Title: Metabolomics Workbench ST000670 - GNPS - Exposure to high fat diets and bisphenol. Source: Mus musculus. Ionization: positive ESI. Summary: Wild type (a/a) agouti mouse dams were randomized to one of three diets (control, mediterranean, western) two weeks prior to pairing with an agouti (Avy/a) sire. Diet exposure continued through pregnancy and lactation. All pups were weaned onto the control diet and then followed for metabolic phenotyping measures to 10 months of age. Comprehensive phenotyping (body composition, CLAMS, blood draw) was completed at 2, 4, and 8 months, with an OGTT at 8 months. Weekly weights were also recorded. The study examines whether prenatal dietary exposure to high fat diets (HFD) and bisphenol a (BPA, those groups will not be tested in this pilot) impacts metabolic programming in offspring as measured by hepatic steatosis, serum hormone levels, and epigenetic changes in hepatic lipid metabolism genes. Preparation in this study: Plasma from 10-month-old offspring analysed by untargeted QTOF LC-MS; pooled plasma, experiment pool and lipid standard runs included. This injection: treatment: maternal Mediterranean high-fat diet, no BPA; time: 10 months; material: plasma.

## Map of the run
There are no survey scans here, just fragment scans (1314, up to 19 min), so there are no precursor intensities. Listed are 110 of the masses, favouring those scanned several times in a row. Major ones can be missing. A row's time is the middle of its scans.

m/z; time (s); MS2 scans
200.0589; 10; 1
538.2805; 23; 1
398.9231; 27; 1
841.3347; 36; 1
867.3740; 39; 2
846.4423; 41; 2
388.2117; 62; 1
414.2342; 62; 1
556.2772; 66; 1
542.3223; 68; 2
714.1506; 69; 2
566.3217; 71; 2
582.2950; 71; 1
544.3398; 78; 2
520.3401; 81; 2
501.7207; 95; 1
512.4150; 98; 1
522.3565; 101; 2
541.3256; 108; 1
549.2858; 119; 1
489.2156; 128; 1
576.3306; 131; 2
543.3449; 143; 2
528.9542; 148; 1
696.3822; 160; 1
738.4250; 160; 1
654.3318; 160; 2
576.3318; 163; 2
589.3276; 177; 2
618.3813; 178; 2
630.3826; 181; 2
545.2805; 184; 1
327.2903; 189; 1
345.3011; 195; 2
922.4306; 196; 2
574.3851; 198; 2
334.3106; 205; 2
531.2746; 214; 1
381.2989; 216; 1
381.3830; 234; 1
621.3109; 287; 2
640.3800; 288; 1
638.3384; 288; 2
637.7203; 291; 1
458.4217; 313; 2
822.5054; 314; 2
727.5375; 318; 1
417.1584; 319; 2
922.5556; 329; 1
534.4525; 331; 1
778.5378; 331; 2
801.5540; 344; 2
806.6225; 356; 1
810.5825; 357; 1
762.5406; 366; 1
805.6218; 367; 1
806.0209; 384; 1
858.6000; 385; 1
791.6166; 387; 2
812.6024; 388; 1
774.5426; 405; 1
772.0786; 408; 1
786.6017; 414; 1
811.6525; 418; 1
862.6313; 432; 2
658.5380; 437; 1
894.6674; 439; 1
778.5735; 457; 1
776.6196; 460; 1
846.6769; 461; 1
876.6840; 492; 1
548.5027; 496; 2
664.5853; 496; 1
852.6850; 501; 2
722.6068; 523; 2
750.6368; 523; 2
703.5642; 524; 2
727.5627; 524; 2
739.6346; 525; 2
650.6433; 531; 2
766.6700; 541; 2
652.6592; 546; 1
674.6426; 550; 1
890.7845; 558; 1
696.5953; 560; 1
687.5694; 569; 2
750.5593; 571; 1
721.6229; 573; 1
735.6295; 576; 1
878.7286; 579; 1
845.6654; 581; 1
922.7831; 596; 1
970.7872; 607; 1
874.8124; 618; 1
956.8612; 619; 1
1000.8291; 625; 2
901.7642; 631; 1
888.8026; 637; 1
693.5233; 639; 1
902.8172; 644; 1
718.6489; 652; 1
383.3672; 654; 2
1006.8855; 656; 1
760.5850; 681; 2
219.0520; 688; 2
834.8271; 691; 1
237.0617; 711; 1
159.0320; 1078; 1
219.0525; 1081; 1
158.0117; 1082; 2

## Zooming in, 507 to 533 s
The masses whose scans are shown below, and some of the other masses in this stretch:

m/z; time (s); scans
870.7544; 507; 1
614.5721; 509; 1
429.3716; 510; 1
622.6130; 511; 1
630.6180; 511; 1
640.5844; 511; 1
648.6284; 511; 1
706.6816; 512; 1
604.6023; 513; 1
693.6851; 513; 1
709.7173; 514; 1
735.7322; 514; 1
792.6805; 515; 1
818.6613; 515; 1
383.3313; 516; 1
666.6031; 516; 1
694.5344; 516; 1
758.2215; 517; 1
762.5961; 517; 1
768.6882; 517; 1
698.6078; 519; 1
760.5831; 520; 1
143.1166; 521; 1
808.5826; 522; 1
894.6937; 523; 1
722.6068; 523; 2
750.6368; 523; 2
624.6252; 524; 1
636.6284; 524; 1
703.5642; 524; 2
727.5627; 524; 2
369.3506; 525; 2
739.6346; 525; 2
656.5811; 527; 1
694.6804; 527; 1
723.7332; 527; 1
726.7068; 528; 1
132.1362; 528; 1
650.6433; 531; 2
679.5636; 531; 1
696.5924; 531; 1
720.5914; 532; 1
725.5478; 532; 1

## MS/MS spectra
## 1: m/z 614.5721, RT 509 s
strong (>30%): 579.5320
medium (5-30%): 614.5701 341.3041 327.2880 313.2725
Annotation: Tentative composition C37H76NO5+.

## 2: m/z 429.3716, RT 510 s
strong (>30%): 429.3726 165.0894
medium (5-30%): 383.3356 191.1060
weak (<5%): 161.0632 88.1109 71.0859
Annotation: The ion is C29H49O2+. A better scan would help confirm this.

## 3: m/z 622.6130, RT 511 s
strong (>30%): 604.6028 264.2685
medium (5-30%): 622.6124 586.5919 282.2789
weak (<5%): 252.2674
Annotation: [M+H]+ of Cer 18:1;O2/22:0, C40H79NO3 (rule-based lipid annotation). Double-bond positions are not determined.

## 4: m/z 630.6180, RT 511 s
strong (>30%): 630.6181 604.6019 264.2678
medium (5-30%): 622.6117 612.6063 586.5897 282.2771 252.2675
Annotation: Tentative composition C42H80NO2+. (p = 0.89) Class: Sphingolipids. A better scan would help confirm this.

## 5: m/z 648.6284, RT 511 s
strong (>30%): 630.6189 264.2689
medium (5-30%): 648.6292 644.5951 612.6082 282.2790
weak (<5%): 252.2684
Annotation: Lipid: Cer 18:1;O2/24:1 (C42H81NO3, [M+H]+).

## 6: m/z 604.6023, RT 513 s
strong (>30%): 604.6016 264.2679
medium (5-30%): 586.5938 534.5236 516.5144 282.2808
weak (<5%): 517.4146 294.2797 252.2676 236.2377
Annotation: The ion is C40H78NO2+. (p = 0.98)

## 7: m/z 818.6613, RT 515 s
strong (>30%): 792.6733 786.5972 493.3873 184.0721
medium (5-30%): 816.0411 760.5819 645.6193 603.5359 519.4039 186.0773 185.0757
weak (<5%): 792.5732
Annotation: phosphatidylcholine; PC 38:0; C46H92NO8P; [M+H]+.

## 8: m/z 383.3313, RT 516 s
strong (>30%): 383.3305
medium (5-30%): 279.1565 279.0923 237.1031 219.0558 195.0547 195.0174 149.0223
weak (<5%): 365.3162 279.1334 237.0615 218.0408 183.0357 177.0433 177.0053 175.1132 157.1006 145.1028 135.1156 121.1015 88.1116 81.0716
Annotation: Tentative composition C27H43O+. This spectrum alone may not be enough to confirm it.

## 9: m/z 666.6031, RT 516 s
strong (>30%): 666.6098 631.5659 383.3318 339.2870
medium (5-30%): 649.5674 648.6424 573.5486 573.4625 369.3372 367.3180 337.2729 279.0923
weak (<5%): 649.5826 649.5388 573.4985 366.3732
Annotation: diacylglycerol; DG 38:2; C41H76O5; [M+NH4]+. Only the total of carbons and double bonds is known.

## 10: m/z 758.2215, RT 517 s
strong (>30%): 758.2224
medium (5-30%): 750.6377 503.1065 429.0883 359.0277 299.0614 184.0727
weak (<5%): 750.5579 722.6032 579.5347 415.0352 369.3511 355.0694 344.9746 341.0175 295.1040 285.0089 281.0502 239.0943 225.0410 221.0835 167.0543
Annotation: Reads as siloxane background ion. (p = 0.95)

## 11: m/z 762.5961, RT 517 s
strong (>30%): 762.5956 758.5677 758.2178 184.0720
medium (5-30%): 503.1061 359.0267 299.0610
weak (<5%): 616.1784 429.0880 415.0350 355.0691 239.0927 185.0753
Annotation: Tentative composition C42H85NO8P+. A better scan would help confirm this.

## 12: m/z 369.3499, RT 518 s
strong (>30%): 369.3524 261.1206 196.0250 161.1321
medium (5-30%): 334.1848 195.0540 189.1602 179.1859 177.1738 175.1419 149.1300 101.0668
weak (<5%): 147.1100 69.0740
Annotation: Tentative composition C27H45+. A better scan would help confirm this.

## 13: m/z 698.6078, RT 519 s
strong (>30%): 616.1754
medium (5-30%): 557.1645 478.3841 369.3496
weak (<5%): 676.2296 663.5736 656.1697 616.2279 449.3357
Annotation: Tentative composition C45H80NO4+. Much of the strong signal is not assigned to this ion.

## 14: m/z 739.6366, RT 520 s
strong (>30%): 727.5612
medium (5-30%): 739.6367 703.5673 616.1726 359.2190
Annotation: Tentative composition C47H83N2O4+. Another ion of the same compound would help confirm this. Much of the strong signal is not assigned to this ion.

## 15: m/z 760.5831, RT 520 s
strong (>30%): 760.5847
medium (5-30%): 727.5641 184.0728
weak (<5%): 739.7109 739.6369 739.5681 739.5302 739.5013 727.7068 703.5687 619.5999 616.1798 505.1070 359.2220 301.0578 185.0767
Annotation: phosphatidylcholine; PC 34:1; C42H82NO8P; [M+H]+. Only the total of carbons and double bonds is known.

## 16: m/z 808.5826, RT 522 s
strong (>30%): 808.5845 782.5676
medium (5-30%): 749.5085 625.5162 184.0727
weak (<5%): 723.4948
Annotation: Probably PC 36:2, C44H84NO8P, as [M+Na]+. (p = 0.75)

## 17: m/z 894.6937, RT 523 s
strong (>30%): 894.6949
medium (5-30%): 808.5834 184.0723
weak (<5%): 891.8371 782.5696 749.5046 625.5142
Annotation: Lipid: PC 44:4 (C52H96NO8P, [M+H]+). Sum composition; the individual chains are not resolved.

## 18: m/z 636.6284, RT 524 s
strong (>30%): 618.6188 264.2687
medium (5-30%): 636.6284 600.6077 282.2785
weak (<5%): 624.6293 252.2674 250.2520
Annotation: [M+H]+ of Cer 18:1;O2/23:0, C41H81NO3 (rule-based lipid annotation).

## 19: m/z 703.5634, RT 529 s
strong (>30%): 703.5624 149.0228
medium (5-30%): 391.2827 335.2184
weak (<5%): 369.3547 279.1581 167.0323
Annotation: Tentative composition C45H76NaO4+. A better scan would help confirm this. (p = 0.64)

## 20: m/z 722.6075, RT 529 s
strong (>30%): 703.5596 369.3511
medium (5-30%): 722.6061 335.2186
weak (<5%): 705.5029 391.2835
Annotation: The ion is C47H80NO4+. A better scan would help confirm this. Much of the strong signal is not assigned to this ion.

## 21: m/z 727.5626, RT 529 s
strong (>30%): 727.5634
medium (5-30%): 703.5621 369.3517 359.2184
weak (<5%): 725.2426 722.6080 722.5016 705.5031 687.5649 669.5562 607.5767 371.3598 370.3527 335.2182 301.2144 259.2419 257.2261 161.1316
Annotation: Tentative composition C47H76NaO4+. Another ion of the same compound would help confirm this.

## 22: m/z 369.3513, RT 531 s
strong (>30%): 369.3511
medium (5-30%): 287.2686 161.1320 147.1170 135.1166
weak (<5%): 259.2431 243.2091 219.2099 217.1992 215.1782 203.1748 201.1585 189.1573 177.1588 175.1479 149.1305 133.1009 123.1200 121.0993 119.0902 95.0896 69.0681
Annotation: The ion is C27H45+. (p = 1.00). Class: Steroids and steroid derivatives.
Ranked candidates for C27H46O [M+H-H2O]+: Cholesterol, CC(C)CCCC(C)C1CCC2C3CC=C4CC(O)CCC4(C)C3CCC12C 22%; CC(C)CCCC(C)C1CCC2C3CC(O)C4=CCCCC4(C)C3CCC12C 7%; CC(C)CCCC(C)C1CCC2C3C(O)CC4=CCCCC4(C)C3CCC12C 5%; CC(C)CCCC(C)C1CCC2C3C(CCC12C)C1(C)CCC(O)CC12CC32 5%; not listed 61%

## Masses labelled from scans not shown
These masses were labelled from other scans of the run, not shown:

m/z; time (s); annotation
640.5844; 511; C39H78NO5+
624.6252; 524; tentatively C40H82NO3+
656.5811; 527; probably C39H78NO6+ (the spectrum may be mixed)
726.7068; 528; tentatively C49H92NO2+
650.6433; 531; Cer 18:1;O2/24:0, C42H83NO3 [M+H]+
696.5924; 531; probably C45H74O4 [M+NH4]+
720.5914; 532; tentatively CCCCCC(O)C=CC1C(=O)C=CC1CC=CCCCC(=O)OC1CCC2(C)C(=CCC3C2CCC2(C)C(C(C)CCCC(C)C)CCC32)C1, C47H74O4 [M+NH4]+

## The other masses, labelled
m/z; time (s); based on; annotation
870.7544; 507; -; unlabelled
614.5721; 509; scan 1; tentatively C37H76NO5+
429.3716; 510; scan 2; probably C29H49O2+
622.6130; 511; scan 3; Cer 18:1;O2/22:0, C40H79NO3 [M+H]+
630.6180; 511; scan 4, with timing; probably [M+H-H2O]+ of the molecule that gives 648.6284 (Cer 18:1;O2/24:1)
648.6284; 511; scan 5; Cer 18:1;O2/24:1, C42H81NO3 [M+H]+
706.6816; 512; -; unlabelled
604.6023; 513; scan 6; C40H78NO2+
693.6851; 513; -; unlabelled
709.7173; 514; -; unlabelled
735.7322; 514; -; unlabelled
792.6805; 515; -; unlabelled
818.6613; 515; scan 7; PC 38:0, C46H92NO8P [M+H]+
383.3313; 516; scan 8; tentatively C27H43O+
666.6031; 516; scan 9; DG 38:2, C41H76O5 [M+NH4]+
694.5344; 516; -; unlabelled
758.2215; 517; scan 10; probably a siloxane background ion
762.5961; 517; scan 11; tentatively C42H85NO8P+
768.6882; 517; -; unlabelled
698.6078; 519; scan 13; tentatively C45H80NO4+ (the spectrum may be mixed)
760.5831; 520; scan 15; PC 34:1, C42H82NO8P [M+H]+
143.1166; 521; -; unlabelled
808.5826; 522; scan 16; likely PC 36:2, C44H84NO8P [M+Na]+
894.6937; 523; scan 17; PC 44:4, C52H96NO8P [M+H]+
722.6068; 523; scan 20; probably C47H80NO4+ (the spectrum may be mixed)
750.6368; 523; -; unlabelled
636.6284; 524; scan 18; Cer 18:1;O2/23:0, C41H81NO3 [M+H]+
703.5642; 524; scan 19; tentatively C45H76NaO4+
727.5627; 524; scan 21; tentatively C47H76NaO4+
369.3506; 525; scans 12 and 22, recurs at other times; tentatively C27H45+ (perhaps background, or a peak's tail)
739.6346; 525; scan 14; tentatively C47H83N2O4+ (the spectrum may be mixed)
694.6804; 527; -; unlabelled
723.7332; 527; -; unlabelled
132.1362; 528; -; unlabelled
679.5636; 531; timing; probably [M+H]+ of the molecule that gives 696.5924 (C45H74O4)
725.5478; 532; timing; probably [M+Na]+ of the molecule that gives 720.5914 (C47H74O4)

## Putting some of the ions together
- At 511 s, 2 masses probably come from one molecule, Cer 18:1;O2/24:1 (C42H81NO3): 648.6284 [M+H]+ and 630.6180 [M+H-H2O]+.
- At 531 s, 2 masses probably come from one molecule, C45H74O4: 696.5924 [M+NH4]+ and 679.5636 [M+H]+.
- At 532 s, 2 masses probably come from one molecule, tentatively CCCCCC(O)C=CC1C(=O)C=CC1CC=CCCCC(=O)OC1CCC2(C)C(=CCC3C2CCC2(C)C(C(C)CCCC(C)C)CCC32)C1 (C47H74O4): 720.5914 [M+NH4]+ and 725.5478 [M+Na]+.